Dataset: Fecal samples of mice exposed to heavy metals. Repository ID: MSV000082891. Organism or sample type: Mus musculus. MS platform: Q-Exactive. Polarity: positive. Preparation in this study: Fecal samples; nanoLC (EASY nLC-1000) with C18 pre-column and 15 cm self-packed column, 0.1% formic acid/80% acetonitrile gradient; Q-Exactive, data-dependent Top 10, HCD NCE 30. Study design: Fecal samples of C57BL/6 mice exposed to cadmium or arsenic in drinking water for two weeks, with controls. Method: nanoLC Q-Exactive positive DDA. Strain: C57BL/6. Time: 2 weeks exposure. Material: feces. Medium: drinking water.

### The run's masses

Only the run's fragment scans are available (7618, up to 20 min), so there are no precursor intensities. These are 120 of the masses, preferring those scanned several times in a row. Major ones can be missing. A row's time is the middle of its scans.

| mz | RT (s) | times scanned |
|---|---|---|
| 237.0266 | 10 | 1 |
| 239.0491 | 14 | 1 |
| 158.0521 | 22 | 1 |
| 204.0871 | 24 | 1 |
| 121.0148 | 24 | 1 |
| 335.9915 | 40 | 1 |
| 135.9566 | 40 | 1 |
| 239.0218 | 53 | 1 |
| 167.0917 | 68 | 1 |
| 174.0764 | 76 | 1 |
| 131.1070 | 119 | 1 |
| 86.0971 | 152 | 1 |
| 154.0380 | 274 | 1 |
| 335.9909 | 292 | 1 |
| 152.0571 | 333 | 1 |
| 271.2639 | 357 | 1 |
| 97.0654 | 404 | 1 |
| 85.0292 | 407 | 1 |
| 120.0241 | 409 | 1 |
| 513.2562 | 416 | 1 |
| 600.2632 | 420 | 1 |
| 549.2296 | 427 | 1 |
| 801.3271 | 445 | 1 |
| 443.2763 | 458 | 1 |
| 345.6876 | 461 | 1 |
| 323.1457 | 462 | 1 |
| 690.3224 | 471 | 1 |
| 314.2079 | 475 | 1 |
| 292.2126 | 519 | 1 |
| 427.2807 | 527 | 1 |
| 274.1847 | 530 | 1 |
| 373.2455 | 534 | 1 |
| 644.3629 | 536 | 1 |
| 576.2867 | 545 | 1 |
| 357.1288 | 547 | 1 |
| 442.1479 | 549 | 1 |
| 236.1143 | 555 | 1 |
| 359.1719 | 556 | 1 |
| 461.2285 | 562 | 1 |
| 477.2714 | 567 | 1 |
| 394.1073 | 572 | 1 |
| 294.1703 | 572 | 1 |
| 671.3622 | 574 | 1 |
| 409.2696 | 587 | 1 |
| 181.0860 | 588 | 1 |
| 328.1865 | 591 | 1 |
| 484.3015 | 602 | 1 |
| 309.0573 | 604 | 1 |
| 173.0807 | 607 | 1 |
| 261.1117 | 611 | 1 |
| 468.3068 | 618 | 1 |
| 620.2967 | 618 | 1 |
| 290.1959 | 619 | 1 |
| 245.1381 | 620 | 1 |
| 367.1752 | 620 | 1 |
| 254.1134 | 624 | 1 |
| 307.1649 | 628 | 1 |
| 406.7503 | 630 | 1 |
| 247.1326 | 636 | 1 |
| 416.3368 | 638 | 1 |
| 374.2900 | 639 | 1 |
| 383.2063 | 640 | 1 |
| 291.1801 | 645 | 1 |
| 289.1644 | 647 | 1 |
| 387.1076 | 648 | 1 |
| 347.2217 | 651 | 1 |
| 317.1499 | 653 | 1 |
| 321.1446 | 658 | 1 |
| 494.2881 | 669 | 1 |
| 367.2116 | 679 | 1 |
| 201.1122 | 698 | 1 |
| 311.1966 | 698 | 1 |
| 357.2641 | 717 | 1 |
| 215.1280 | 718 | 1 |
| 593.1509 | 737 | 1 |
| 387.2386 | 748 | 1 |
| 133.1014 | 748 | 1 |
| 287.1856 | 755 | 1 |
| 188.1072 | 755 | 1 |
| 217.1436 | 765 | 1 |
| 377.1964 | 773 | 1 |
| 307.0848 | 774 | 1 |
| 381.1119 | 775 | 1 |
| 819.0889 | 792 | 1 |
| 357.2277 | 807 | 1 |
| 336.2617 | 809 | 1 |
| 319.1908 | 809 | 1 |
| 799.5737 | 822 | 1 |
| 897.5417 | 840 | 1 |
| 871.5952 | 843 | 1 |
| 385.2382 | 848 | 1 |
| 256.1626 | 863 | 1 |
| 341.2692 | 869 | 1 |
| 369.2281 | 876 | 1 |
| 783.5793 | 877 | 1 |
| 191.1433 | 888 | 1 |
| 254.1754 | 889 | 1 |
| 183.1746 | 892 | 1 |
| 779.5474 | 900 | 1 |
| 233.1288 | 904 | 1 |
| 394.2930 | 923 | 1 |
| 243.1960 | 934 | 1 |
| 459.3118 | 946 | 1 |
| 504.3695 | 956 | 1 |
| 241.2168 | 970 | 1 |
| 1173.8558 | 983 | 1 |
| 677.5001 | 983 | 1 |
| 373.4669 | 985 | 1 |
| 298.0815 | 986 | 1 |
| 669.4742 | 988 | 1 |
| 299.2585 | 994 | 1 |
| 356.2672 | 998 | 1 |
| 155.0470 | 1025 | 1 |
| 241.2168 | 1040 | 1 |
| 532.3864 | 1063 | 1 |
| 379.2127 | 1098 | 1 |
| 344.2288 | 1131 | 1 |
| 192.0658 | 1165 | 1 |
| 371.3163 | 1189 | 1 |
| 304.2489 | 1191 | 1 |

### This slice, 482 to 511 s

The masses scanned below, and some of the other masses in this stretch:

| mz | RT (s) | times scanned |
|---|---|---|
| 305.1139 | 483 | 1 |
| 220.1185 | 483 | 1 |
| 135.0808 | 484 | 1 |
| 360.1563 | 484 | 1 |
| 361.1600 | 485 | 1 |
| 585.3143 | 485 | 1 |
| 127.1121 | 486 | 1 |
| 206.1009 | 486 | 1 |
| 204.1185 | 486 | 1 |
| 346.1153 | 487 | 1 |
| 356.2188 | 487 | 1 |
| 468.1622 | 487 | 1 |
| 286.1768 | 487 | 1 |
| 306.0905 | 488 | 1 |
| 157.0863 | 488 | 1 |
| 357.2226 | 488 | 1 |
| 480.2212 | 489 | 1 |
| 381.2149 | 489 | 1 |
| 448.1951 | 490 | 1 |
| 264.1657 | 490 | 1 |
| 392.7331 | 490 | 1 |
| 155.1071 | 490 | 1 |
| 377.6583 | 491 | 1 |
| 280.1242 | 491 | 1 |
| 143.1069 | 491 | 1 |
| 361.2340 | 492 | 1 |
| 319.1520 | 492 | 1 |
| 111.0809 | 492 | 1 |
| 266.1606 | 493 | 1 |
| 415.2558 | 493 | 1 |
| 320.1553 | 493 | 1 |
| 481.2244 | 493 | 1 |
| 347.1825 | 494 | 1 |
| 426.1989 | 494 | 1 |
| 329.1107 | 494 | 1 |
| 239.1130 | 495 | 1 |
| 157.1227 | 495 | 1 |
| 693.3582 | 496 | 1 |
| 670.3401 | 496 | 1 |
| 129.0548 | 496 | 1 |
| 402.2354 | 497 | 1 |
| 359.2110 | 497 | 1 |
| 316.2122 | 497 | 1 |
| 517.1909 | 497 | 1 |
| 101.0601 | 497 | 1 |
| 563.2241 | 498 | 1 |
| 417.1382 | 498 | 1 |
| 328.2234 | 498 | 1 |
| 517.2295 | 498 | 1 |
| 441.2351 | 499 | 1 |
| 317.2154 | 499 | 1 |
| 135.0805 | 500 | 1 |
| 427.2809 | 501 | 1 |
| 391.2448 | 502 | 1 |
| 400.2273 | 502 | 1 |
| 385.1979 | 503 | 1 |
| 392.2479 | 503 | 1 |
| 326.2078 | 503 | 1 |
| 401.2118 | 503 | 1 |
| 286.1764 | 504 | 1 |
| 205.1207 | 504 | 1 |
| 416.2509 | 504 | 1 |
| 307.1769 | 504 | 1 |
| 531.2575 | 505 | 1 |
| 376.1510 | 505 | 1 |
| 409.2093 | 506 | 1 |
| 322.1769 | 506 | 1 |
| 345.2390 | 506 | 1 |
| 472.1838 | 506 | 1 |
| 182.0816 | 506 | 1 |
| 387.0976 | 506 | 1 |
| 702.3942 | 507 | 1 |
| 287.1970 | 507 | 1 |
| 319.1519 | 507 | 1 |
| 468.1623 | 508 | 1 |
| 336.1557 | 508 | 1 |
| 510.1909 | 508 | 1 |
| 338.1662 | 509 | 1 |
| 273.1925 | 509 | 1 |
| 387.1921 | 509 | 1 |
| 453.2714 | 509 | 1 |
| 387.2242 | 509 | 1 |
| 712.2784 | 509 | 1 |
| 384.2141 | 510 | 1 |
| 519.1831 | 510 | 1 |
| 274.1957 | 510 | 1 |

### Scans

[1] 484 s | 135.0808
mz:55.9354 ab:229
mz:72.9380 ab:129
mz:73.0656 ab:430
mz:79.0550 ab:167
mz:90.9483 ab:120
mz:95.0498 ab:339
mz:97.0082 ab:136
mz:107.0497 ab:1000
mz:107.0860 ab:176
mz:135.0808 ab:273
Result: The ion is C9H11O+. Confidence 1.00.
Fragment ions:
  79.0550 C6H7+ (loss of C3H4O)
  95.0498 C6H7O+ (loss of C3H4)
  107.0497 C7H7O+ (loss of C2H4)
  107.0860 C8H11+ (loss of CO)
  135.0808 precursor

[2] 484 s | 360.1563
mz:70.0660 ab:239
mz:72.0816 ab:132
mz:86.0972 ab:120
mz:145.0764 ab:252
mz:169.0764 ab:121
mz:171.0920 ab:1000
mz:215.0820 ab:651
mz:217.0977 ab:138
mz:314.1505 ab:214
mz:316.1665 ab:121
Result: C18H22N3O5+; most likely C18H21N3O5 as [M+H]+. No structure assigned. Confidence 0.92.
Candidates for C18H21N3O5 [M+H]+, with the chance of each:
  CC(C)C(NC(=O)C1Cc2c([nH]c3ccccc23)C(C(=O)O)N1)C(=O)O (in silico) (0.10)
  not listed (0.90)
Fragment ions:
  70.0660 C4H8N+
  72.0816 C4H10N+
  86.0972 C5H12N+
  145.0764 C9H9N2+
  169.0764 C11H9N2+ (loss of C7H13NO5)
  171.0920 C11H11N2+ (loss of C7H11NO5)
  215.0820 C12H11N2O2+ (loss of C6H11NO3)
  217.0977 C12H13N2O2+ (loss of C6H9NO3)
  314.1505 C17H20N3O3+ (loss of CH2O2)
  316.1665 C17H22N3O3+ (loss of CO2)

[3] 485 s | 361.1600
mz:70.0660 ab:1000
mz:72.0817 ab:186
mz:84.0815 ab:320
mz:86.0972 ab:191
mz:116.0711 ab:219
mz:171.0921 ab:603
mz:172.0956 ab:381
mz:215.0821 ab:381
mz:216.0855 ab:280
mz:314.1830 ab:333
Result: C18H22N3O5+; most likely C18H21N3O5 as [M+H]+. No structure assigned. What was isolated is the M+1 isotope of that ion. Confidence 0.78.

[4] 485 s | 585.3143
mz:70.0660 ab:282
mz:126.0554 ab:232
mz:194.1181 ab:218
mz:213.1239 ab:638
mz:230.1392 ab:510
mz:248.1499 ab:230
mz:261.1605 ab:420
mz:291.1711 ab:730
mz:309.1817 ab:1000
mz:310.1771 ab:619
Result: C27H45N4O10+; most likely C27H44N4O10 as [M+H]+. No structure assigned. Confidence 0.86.
Candidates for C27H44N4O10 [M+H]+, with the chance of each:
  CC(C)CC(NCC(=O)C(O)C(O)C(O)CO)C(=O)N1CCCC1C(=O)N1CCCC1C(=O)N1CCCC1C(=O)O (in silico) (0.11)
  CCC(C)C(NCC(=O)C(O)C(O)C(O)CO)C(=O)N1CCCC1C(=O)N1CCCC1C(=O)N1CCCC1C(=O)O (in silico) (0.03)
  not listed (0.86)
Fragment ions:
  70.0660 C4H8N+
  126.0554 C6H8NO2+
  194.1181 C11H16NO2+
  213.1239 C10H17N2O3+
  230.1392 C11H20NO4+
  248.1499 C11H22NO5+
  261.1605 C15H21N2O2+
  291.1711 C16H23N2O3+
  309.1817 C16H25N2O4+
  310.1771 C15H24N3O4+

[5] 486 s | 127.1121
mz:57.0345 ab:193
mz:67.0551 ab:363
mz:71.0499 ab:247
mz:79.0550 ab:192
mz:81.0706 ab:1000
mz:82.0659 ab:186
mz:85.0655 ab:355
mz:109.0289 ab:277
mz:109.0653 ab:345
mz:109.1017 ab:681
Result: The ion is C8H15O+. Confidence 1.00.
Fragment ions:
  57.0345 C3H5O+ (loss of C5H10)
  67.0551 C5H7+ (loss of C3H8O)
  71.0499 C4H7O+ (loss of C4H8)
  79.0550 C6H7+
  81.0706 C6H9+ (loss of C2H6O)
  85.0655 C5H9O+ (loss of C3H6)
  109.1017 C8H13+ (loss of H2O)

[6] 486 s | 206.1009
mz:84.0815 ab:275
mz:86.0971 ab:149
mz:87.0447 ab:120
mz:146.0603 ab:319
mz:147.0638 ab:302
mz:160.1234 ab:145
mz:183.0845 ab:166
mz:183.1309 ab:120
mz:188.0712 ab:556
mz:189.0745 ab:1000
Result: The ion is C11H13N2O2+. What was isolated is the M+1 isotope of that ion.

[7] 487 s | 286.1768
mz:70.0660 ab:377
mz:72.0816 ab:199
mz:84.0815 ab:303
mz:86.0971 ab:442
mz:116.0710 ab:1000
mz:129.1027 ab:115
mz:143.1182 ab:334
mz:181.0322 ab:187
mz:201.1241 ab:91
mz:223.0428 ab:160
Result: C13H24N3O4+; most likely C13H23N3O4 as [M+H]+. No structure assigned. Confidence 0.96. Class: Carboxylic acids and derivatives.
Candidates for C13H23N3O4 [M+H]+, with the chance of each:
  Gly-Ile-Pro, CCC(C)C(NC(=O)CN)C(=O)N1CCCC1C(=O)O (0.33)
  CC(C)CC(N)C(=O)NCC(=O)N1CCCC1C(=O)O (0.04)
  Gly-Leu-Pro, CC(C)CC(NC(=O)CN)C(=O)N1CCCC1C(=O)O (0.04)
  not listed (0.59)
Fragment ions:
  70.0660 C4H8N+
  72.0816 C4H10N+
  84.0815 C5H10N+
  86.0971 C5H12N+
  116.0710 C5H10NO2+ (loss of C8H14N2O2)
  129.1027 C6H13N2O+ (loss of C7H11NO3)
  143.1182 C7H15N2O+ (loss of C6H9NO3)
  201.1241 C9H17N2O3+ (loss of C4H7NO)

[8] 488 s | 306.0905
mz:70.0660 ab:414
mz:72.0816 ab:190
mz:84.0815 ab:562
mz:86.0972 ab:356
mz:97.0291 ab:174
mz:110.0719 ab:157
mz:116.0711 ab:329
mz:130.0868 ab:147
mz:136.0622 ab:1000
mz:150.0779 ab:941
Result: Small ions: 116.0711 C5H10NO2+, 110.0719 C5H8N3+, 97.0291 C5H5O2+, 86.0972 C5H12N+, 84.0815 C5H10N+, 72.0816 C4H10N+, 70.0660 C4H8N+. Commonly read as 110.0719 (histidine immonium), 84.0815 (lysine or pipecolate immonium), 70.0660 (proline immonium), though other structures fit.

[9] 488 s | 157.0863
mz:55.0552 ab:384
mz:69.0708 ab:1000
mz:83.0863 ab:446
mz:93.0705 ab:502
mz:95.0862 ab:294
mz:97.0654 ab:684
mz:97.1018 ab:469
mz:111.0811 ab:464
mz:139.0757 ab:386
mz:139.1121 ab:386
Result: The ion is C8H13O3+. Confidence 0.99.
Fragment ions:
  55.0552 C4H7+ (loss of C4H6O3)
  69.0708 C5H9+ (loss of C3H4O3)
  83.0863 C6H11+ (loss of C2H2O3)
  93.0705 C7H9+ (loss of CH2O2 + H2O)
  95.0862 C7H11+ (loss of CH2O3)
  97.0654 C6H9O+ (loss of C2H4O2)
  111.0811 C7H11O+ (loss of CH2O2)
  139.0757 C8H11O2+ (loss of H2O)

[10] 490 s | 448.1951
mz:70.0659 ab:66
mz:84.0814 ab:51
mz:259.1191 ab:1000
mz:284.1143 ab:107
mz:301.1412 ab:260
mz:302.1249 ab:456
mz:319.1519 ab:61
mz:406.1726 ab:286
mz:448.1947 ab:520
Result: C19H26N7O6+; most likely C19H25N7O6 as [M+H]+. No structure assigned. Confidence 0.96.
Candidates for C19H25N7O6 [M+H]+, with the chance of each:
  NC1=NC2NCC(CNc3ccc(C(=O)NC(CCC(=O)O)C(=O)O)cc3)NC2C(=O)N1 (0.14)
  NC1(CNc2ccc(C(=O)NC(CCC(=O)O)C(=O)O)cc2)NC(=O)C2=C(NCCN2)N1 (0.03)
  not listed (0.83)
Fragment ions:
  70.0659 C4H8N+
  84.0814 C5H10N+
  302.1249 C14H16N5O3+ (loss of C5H10N2O3)
  319.1519 C14H19N6O3+ (loss of C5H7NO3)
  406.1726 C18H24N5O6+ (loss of CH2N2)
  448.1947 precursor

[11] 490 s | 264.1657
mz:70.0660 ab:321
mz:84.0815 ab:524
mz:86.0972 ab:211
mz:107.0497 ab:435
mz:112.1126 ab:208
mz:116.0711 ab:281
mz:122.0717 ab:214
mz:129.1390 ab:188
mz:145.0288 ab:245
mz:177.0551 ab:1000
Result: No annotation.

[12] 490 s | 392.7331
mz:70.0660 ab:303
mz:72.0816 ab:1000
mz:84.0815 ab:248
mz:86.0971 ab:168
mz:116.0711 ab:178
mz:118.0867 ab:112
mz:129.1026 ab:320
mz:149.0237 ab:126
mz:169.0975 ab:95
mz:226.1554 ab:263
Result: Small ions: 118.0867 C5H12NO2+, 116.0711 C5H10NO2+, 86.0971 C5H12N+, 84.0815 C5H10N+, 72.0816 C4H10N+, 70.0660 C4H8N+. Commonly read as 86.0971 (leucine or isoleucine immonium), 84.0815 (lysine or pipecolate immonium), 70.0660 (proline immonium), though other structures fit.

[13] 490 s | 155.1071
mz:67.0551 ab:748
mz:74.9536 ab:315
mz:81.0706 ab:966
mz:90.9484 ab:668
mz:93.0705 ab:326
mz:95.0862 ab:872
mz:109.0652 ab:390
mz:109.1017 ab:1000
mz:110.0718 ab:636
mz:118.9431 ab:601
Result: C9H15O2+; most likely C9H14O2 as [M+H]+. No structure assigned. Confidence 0.85.
Fragment ions:
  67.0551 C5H7+ (loss of C4H8O2)
  81.0706 C6H9+ (loss of C3H6O2)
  93.0705 C7H9+ (loss of C2H6O2)
  95.0862 C7H11+ (loss of C2H4O2)
  109.0652 C7H9O+ (loss of C2H6O)
  109.1017 C8H13+ (loss of CH2O2)

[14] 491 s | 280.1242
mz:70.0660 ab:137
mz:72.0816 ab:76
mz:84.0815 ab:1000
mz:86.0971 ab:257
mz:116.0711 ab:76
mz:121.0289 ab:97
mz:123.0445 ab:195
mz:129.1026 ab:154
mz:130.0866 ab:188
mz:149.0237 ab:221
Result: Small ions: 72.0816 C4H10N+, 70.0660 C4H8N+.

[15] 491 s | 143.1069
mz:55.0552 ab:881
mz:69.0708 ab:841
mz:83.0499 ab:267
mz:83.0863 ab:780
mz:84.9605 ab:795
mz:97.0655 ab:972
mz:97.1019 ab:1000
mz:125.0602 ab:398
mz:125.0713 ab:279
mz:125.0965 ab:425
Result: C8H15O2+; most likely C8H14O2 as [M+H]+. No structure assigned. Confidence 0.83.
Fragment ions:
  55.0552 C4H7+ (loss of C4H8O2)
  69.0708 C5H9+ (loss of C3H6O2)
  83.0499 C5H7O+ (loss of C3H8O)
  83.0863 C6H11+ (loss of C2H4O2)
  97.0655 C6H9O+ (loss of C2H6O)
  97.1019 C7H13+ (loss of CH2O2)
  125.0965 C8H13O+ (loss of H2O)

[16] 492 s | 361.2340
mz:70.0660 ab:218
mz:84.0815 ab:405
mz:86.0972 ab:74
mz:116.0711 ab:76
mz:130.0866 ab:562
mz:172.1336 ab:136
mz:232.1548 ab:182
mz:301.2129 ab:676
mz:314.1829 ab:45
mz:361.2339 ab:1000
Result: C17H33N2O6+; most likely C17H32N2O6 as [M+H]+. No structure assigned. Confidence 0.91. Class: Carboxylic acids and derivatives.
Fragment ions:
  70.0660 C4H8N+
  84.0815 C5H10N+
  86.0972 C5H12N+
  116.0711 C5H10NO2+
  130.0866 C6H12NO2+
  172.1336 C9H18NO2+ (loss of C8H15NO4)
  232.1548 C11H22NO4+ (loss of C6H11NO2)
  301.2129 C15H29N2O4+ (loss of C2H4O2)
  361.2339 precursor

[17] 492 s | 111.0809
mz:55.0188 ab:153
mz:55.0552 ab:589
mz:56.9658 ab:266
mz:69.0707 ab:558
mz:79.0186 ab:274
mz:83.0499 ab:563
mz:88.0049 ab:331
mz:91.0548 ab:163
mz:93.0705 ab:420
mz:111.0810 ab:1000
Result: The ion is C7H11O+. Confidence 0.99.
Fragment ions:
  55.0188 C3H3O+ (loss of C4H8)
  55.0552 C4H7+ (loss of C3H4O)
  69.0707 C5H9+ (loss of C2H2O)
  83.0499 C5H7O+ (loss of C2H4)
  93.0705 C7H9+ (loss of H2O)
  111.0810 precursor

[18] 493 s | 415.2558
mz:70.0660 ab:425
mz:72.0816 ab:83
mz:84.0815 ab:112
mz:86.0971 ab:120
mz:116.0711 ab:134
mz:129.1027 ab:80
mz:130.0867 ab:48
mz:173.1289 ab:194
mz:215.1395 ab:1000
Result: C19H35N4O6+; most likely C19H34N4O6 as [M+H]+. No structure assigned. Confidence 0.97. Class: Polypeptides.
Candidates for C19H34N4O6 [M+H]+, with the chance of each:
  CCC(C)C(NC(=O)C(N)CO)C(=O)N1CCCC1C(=O)NC(C(=O)O)C(C)C (in silico) (0.08)
  CC(C)CC(NC(=O)C(N)CO)C(=O)N1CCCC1C(=O)NC(C(=O)O)C(C)C (in silico) (0.04)
  not listed (0.88)
Fragment ions:
  70.0660 C4H8N+
  72.0816 C4H10N+
  84.0815 C5H10N+
  86.0971 C5H12N+
  116.0711 C5H10NO2+
  129.1027 C6H13N2O+
  130.0867 C6H12NO2+
  173.1289 C8H17N2O2+
  215.1395 C10H19N2O3+

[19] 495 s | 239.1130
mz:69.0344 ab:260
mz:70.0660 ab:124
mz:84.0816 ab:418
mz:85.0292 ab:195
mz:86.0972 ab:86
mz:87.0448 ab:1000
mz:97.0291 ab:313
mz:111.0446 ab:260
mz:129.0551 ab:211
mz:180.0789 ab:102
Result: Small ions: 87.0448 C4H7O2+, 86.0972 C5H12N+, 84.0816 C5H10N+, 70.0660 C4H8N+. Commonly read as 84.0816 (lysine or pipecolate immonium), though other structures fit.

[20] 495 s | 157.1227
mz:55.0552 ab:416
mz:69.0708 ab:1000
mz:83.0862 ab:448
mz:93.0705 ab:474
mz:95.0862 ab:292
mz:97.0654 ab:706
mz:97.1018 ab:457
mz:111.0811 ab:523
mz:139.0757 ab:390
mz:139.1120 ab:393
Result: C9H17O2+; most likely C9H16O2 as [M+H]+. No structure assigned. Confidence 0.99.
Fragment ions:
  55.0552 C4H7+ (loss of C5H10O2)
  69.0708 C5H9+ (loss of C4H8O2)
  83.0862 C6H11+ (loss of C3H6O2)
  93.0705 C7H9+
  95.0862 C7H11+ (loss of C2H6O2)
  97.0654 C6H9O+ (loss of C3H8O)
  97.1018 C7H13+ (loss of C2H4O2)
  111.0811 C7H11O+ (loss of C2H6O)
  139.1120 C9H15O+ (loss of H2O)

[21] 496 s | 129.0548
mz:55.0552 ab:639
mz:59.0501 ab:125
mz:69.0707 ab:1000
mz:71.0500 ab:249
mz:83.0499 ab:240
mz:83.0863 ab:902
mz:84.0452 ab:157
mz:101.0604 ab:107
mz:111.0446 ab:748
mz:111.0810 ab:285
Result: The ion is C6H9O3+. May be an in-source fragment. Confidence 0.99.
Fragment ions:
  55.0552 C4H7+ (loss of C2H2O3)
  59.0501 C3H7O+ (loss of C3H2O2)
  71.0500 C4H7O+ (loss of C2H2O2)
  83.0499 C5H7O+ (loss of CH2O2)
  101.0604 C5H9O2+ (loss of CO)
  111.0446 C6H7O2+ (loss of H2O)

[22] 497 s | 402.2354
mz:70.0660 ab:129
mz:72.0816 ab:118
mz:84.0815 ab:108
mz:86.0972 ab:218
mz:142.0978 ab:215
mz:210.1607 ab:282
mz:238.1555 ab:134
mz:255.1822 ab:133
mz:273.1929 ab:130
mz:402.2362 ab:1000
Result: C17H32N5O6+; most likely C17H31N5O6 as [M+H]+. No structure assigned. Confidence 0.94.
Fragment ions:
  70.0660 C4H8N+
  72.0816 C4H10N+
  84.0815 C5H10N+
  86.0972 C5H12N+
  142.0978 C6H12N3O+
  210.1607 C11H20N3O+ (loss of C6H12N2O5)
  238.1555 C12H20N3O2+ (loss of C5H12N2O4)
  255.1822 C12H23N4O2+ (loss of C5H9NO4)
  273.1929 C12H25N4O3+ (loss of C5H7NO3)
  402.2362 precursor

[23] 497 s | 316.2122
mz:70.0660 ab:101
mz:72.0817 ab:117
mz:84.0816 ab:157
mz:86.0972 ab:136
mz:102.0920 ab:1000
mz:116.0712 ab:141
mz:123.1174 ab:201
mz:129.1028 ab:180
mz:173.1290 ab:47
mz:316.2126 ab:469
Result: C16H30NO5+; most likely C16H29NO5 as [M+H]+. No structure assigned. Confidence 0.93. Class: Fatty Acyls.
Candidates for C16H29NO5 [M+H]+, with the chance of each:
  COC(=O)CCC(=O)OCCN1C(C)(C)CC(O)CC1(C)C (0.10)
  CC1(C)CC(OC(=O)CCCC(=O)O)CC(C)(C)N1CCO (in silico) (0.04)
  COC(=O)CCC(=O)OC1CC(C)(C)N(CCO)C(C)(C)C1 (in silico) (0.04)
  not listed (0.82)
Fragment ions:
  70.0660 C4H8N+
  72.0817 C4H10N+
  84.0816 C5H10N+
  86.0972 C5H12N+
  102.0920 C5H12NO+
  116.0712 C5H10NO2+
  123.1174 C9H15+ (loss of C7H15NO5)
  316.2126 precursor

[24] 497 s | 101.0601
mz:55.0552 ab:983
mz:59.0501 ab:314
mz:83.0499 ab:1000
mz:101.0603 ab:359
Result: The ion is C5H9O2+. Confidence 1.00. Class: Lactones. May be an in-source fragment.
Fragment ions:
  55.0552 C4H7+ (loss of CH2O2)
  59.0501 C3H7O+ (loss of C2H2O)
  83.0499 C5H7O+ (loss of H2O)
  101.0603 precursor

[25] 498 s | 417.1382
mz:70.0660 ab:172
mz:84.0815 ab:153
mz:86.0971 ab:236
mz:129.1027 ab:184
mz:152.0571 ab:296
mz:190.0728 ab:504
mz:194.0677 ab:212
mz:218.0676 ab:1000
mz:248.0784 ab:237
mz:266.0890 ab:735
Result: Small ions: 86.0971 C5H12N+, 84.0815 C5H10N+, 70.0660 C4H8N+. Commonly read as 86.0971 (leucine or isoleucine immonium), 84.0815 (lysine or pipecolate immonium), 70.0660 (proline immonium), though other structures fit.

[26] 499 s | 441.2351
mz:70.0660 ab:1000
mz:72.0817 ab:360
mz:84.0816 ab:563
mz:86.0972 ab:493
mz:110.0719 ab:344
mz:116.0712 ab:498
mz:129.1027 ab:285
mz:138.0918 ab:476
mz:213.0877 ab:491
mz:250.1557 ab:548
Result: C20H33N4O7+; most likely C20H32N4O7 as [M+H]+. No structure assigned. Confidence 0.99.
Fragment ions:
  70.0660 C4H8N+
  72.0817 C4H10N+
  84.0816 C5H10N+
  86.0972 C5H12N+
  110.0719 C5H8N3+
  116.0712 C5H10NO2+
  129.1027 C6H13N2O+
  138.0918 C8H12NO+
  213.0877 C9H13N2O4+
  250.1557 C13H20N3O2+ (loss of C7H13NO5)

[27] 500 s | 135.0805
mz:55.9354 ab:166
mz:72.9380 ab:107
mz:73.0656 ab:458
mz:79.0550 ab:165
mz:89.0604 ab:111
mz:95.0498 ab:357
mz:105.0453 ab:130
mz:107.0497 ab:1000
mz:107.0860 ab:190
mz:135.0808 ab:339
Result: The ion is C9H11O+. Confidence 1.00.
Candidates for C9H10O [M+H]+, with the chance of each:
  Cinnamic alcohol, OCC=Cc1ccccc1 (0.09)
  Allyl phenyl ether, C=CCOc1ccccc1 (0.06)
  not listed (0.85)
Fragment ions:
  79.0550 C6H7+ (loss of C3H4O)
  95.0498 C6H7O+ (loss of C3H4)
  107.0497 C7H7O+ (loss of C2H4)
  107.0860 C8H11+ (loss of CO)
  135.0808 precursor

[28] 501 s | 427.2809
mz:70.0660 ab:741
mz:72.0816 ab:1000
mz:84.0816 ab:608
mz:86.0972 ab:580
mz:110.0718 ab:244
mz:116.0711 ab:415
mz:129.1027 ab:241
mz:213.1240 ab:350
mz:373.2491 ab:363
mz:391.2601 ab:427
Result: C22H39N2O6+; most likely C22H38N2O6 as [M+H]+. No structure assigned. Confidence 0.93. Class: Carboxylic acids and derivatives.
Fragment ions:
  70.0660 C4H8N+
  72.0816 C4H10N+
  84.0816 C5H10N+
  86.0972 C5H12N+
  116.0711 C5H10NO2+
  129.1027 C6H13N2O+
  213.1240 C10H17N2O3+
  373.2491 C22H33N2O3+ (loss of 3 H2O)
  391.2601 C22H35N2O4+ (loss of 2 H2O)

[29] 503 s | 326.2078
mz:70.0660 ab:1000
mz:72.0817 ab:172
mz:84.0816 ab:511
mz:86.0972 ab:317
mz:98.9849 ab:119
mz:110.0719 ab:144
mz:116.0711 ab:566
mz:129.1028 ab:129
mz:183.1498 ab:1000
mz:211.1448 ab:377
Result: C16H28N3O4+; most likely C16H27N3O4 as [M+H]+. No structure assigned. Confidence 0.98.
Candidates for C16H27N3O4 [M+H]+, with the chance of each:
  Pro-Ile-Pro, CCC(C)C(NC(=O)C1CCCN1)C(=O)N1CCCC1C(=O)O (0.13)
  Ile-Pro-Pro, CCC(C)C(N)C(=O)N1CCCC1C(=O)N1CCCC1C(=O)O (0.08)
  not listed (0.79)
Fragment ions:
  70.0660 C4H8N+
  72.0817 C4H10N+
  84.0816 C5H10N+
  86.0972 C5H12N+
  110.0719 C5H8N3+
  116.0711 C5H10NO2+
  129.1028 C6H13N2O+ (loss of C10H15NO3)
  183.1498 C10H19N2O+ (loss of C6H9NO3)
  211.1448 C11H19N2O2+ (loss of C5H9NO2)

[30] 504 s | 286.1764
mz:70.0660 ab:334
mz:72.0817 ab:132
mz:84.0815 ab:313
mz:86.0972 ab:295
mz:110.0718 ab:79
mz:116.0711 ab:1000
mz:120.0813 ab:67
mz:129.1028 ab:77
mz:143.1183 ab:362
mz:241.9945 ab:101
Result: C13H24N3O4+; most likely C13H23N3O4 as [M+H]+. No structure assigned. Confidence 0.97. Class: Carboxylic acids and derivatives.
Candidates for C13H23N3O4 [M+H]+, with the chance of each:
  Gly-Ile-Pro, CCC(C)C(NC(=O)CN)C(=O)N1CCCC1C(=O)O (0.33)
  CC(C)CC(N)C(=O)NCC(=O)N1CCCC1C(=O)O (0.04)
  Gly-Leu-Pro, CC(C)CC(NC(=O)CN)C(=O)N1CCCC1C(=O)O (0.04)
  not listed (0.59)
Fragment ions:
  70.0660 C4H8N+
  72.0817 C4H10N+
  84.0815 C5H10N+
  86.0972 C5H12N+
  110.0718 C5H8N3+ (loss of C8H16O4)
  116.0711 C5H10NO2+ (loss of C8H14N2O2)
  120.0813 C8H10N+ (loss of C5H14N2O4)
  129.1028 C6H13N2O+ (loss of C7H11NO3)
  143.1183 C7H15N2O+ (loss of C6H9NO3)

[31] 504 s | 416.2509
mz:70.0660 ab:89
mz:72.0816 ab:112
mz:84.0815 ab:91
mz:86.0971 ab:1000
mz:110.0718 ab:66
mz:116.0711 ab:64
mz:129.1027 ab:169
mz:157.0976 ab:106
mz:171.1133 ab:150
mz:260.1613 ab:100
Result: C18H34N5O6+; most likely C18H33N5O6 as [M+H]+. No structure assigned. Confidence 0.98. Class: Polypeptides.
Fragment ions:
  70.0660 C4H8N+
  72.0816 C4H10N+
  84.0815 C5H10N+
  86.0971 C5H12N+
  110.0718 C5H8N3+
  116.0711 C5H10NO2+
  129.1027 C6H13N2O+
  157.0976 C7H13N2O2+
  171.1133 C8H15N2O2+
  260.1613 C11H22N3O4+ (loss of C7H12N2O2)

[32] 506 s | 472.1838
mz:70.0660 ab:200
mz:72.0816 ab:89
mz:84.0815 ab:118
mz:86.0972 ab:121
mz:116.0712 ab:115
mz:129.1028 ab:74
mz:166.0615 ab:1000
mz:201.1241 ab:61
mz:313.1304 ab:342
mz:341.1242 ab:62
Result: Candidate ion formulas, none certain: C22H26N5O7+, score 0.11. Small ions: 129.1028 C6H13N2O+, 116.0712 C5H10NO2+, 86.0972 C5H12N+, 84.0815 C5H10N+, 72.0816 C4H10N+, 70.0660 C4H8N+. Commonly read as 70.0660 (proline immonium), though other structures fit.

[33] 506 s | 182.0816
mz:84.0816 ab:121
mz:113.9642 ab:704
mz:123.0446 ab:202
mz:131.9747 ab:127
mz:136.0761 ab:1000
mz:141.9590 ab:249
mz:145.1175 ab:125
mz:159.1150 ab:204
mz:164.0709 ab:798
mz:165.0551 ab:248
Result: C9H12NO3+; most likely C9H11NO3 as [M+H]+. No structure assigned. Confidence 0.85.
Fragment ions:
  84.0816 C5H10N+ (loss of C4H2O3)
  123.0446 C7H7O2+ (loss of C2H5NO)
  136.0761 C8H10NO+ (loss of CH2O2)
  164.0709 C9H10NO2+ (loss of H2O)
  165.0551 C9H9O3+ (loss of NH3)

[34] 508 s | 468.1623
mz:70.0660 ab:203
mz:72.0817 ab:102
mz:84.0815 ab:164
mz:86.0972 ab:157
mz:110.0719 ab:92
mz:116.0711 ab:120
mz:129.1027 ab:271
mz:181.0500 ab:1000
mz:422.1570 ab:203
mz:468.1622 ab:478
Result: Candidate ion formulas, none certain: C20H26N3O10+, score 0.82. The first would be C20H25N3O10 as [M+H]+. Assuming C20H26N3O10+: assigned product ions: 422.1570 C19H24N3O8+, 181.0500 C9H9O4+, 129.1027 C6H13N2O+, 116.0711 C5H10NO2+, 110.0719 C5H8N3+, 86.0972 C5H12N+, 84.0815 C5H10N+, 72.0817 C4H10N+, 70.0660 C4H8N+. Neutral losses: CH2O2 to 422.1570.

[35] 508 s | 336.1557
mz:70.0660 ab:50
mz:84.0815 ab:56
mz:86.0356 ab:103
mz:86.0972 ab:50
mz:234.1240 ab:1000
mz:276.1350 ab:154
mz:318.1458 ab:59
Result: C16H22N3O5+; most likely C16H21N3O5 as [M+H]+. No structure assigned. Confidence 0.79.
Fragment ions:
  70.0660 C4H8N+
  84.0815 C5H10N+
  86.0972 C5H12N+
  234.1240 C12H16N3O2+ (loss of C4H6O3)
  276.1350 C14H18N3O3+ (loss of C2H4O2)
  318.1458 C16H20N3O4+ (loss of H2O)

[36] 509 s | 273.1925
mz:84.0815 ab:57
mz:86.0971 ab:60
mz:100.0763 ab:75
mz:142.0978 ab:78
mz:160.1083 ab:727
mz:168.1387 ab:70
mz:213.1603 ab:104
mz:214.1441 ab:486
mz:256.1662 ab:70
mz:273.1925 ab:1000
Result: C12H25N4O3+; most likely C12H24N4O3 as [M+H]+. No structure assigned. Confidence 0.96. Class: Carboxylic acids and derivatives.
Candidates for C12H24N4O3 [M+H]+, with the chance of each:
  CCC(C)C(NC(=O)CCCCNC(=N)N)C(=O)O (in silico) (0.18)
  CC(C)CC(NC(=O)CCCCNC(=N)N)C(=O)O (in silico) (0.04)
  not listed (0.78)
Fragment ions:
  84.0815 C5H10N+ (loss of C7H15N3O3)
  86.0971 C5H12N+ (loss of C7H13N3O3)
  100.0763 C5H10NO+ (loss of C7H15N3O2)
  142.0978 C6H12N3O+ (loss of C6H13NO2)
  160.1083 C6H14N3O2+ (loss of C6H11NO)
  168.1387 C10H18NO+ (loss of C2H7N3O2)
  213.1603 C11H21N2O2+ (loss of CH4N2O)
  214.1441 C11H20NO3+ (loss of CH5N3)
  256.1662 C12H22N3O3+ (loss of NH3)
  273.1925 precursor

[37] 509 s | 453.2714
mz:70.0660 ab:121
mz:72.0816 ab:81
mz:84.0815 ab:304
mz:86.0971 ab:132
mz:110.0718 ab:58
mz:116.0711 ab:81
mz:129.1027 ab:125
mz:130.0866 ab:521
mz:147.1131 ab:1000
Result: Candidate ion formulas, none certain: C22H37N4O6+, score 0.22. Small ions: 147.1131 C6H15N2O2+, 116.0711 C5H10NO2+, 110.0718 C5H8N3+, 86.0971 C5H12N+, 84.0815 C5H10N+, 72.0816 C4H10N+, 70.0660 C4H8N+. Commonly read as 84.0815 (lysine or pipecolate immonium), though other structures fit.

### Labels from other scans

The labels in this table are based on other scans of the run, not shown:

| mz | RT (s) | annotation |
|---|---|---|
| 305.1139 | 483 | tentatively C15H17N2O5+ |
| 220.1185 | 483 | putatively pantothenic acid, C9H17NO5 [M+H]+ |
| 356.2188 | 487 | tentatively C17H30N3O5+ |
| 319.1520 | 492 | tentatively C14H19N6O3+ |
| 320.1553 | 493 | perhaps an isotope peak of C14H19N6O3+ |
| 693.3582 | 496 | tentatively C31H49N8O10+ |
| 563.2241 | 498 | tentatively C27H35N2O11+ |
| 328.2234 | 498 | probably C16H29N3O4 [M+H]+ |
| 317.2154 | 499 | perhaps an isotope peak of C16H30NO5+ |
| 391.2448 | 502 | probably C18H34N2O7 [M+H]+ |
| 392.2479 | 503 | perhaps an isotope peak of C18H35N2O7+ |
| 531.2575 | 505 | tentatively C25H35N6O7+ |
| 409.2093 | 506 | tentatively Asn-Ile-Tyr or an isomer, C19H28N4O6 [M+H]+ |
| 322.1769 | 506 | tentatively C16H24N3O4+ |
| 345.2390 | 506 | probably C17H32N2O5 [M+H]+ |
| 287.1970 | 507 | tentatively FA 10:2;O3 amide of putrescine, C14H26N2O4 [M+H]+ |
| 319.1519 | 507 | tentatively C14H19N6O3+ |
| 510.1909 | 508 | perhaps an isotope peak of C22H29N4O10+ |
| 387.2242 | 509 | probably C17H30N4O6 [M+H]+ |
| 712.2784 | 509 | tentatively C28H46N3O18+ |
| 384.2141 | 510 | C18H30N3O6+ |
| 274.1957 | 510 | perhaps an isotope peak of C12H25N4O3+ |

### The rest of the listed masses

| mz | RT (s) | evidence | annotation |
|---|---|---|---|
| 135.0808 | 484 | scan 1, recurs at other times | C9H11O+ (perhaps background, or a peak's tail) |
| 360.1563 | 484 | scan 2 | probably C18H21N3O5 [M+H]+ |
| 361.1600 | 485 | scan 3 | perhaps an isotope peak of C18H22N3O5+ |
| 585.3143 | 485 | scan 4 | probably C27H44N4O10 [M+H]+ |
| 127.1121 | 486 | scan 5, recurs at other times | C8H15O+ (perhaps background, or a peak's tail) |
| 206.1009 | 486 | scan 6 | perhaps an isotope peak of C11H13N2O2+ |
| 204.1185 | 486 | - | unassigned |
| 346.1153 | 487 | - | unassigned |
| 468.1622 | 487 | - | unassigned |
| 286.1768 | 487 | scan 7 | probably C13H23N3O4 [M+H]+ |
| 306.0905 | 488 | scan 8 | unassigned |
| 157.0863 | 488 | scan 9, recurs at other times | C8H13O3+ (perhaps background, or a peak's tail) |
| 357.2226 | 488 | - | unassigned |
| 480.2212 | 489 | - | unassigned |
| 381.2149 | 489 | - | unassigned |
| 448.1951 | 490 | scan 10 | probably C19H25N7O6 [M+H]+ |
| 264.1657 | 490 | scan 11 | unassigned |
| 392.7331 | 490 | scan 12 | unassigned |
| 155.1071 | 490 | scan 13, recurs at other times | probably C9H14O2 [M+H]+ (perhaps background, or a peak's tail) |
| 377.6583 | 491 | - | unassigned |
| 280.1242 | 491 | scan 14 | unassigned |
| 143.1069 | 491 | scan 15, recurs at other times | probably C8H14O2 [M+H]+ (perhaps background, or a peak's tail) |
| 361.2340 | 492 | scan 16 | probably C17H32N2O6 [M+H]+ |
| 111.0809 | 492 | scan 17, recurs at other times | C7H11O+ (perhaps background, or a peak's tail) |
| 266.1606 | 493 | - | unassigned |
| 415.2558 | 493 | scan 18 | probably C19H34N4O6 [M+H]+ |
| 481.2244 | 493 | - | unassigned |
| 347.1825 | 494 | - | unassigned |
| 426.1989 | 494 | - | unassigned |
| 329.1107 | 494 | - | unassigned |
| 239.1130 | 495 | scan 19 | unassigned |
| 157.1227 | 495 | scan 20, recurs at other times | probably C9H16O2 [M+H]+ (perhaps background, or a peak's tail) |
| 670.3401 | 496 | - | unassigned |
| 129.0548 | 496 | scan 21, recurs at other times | C6H9O3+ (perhaps background, or a peak's tail) |
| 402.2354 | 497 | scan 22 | probably C17H31N5O6 [M+H]+ |
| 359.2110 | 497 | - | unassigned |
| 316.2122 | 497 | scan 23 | probably C16H29NO5 [M+H]+ |
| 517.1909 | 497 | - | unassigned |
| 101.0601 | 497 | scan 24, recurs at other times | C5H9O2+ (perhaps background, or a peak's tail) |
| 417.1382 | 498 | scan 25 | unassigned |
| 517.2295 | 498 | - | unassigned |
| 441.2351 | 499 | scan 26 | probably C20H32N4O7 [M+H]+ |
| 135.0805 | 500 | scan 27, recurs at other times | C9H11O+ (perhaps background, or a peak's tail) |
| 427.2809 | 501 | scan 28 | probably C22H38N2O6 [M+H]+ |
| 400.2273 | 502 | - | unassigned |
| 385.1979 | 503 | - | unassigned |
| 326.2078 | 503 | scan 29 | probably C16H27N3O4 [M+H]+ |
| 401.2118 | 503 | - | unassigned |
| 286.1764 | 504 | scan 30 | probably C13H23N3O4 [M+H]+ |
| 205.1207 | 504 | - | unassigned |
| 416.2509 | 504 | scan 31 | probably C18H33N5O6 [M+H]+ |
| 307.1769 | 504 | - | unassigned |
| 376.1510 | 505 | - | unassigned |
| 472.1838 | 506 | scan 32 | unassigned |
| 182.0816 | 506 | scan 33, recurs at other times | probably C9H11NO3 [M+H]+ (perhaps background, or a peak's tail) |
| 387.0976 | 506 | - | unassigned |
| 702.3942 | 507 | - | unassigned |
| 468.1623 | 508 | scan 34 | unassigned |
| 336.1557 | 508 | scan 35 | probably C16H21N3O5 [M+H]+ |
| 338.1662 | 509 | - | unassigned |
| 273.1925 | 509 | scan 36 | probably C12H24N4O3 [M+H]+ |
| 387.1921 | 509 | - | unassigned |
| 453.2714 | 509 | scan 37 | unassigned |
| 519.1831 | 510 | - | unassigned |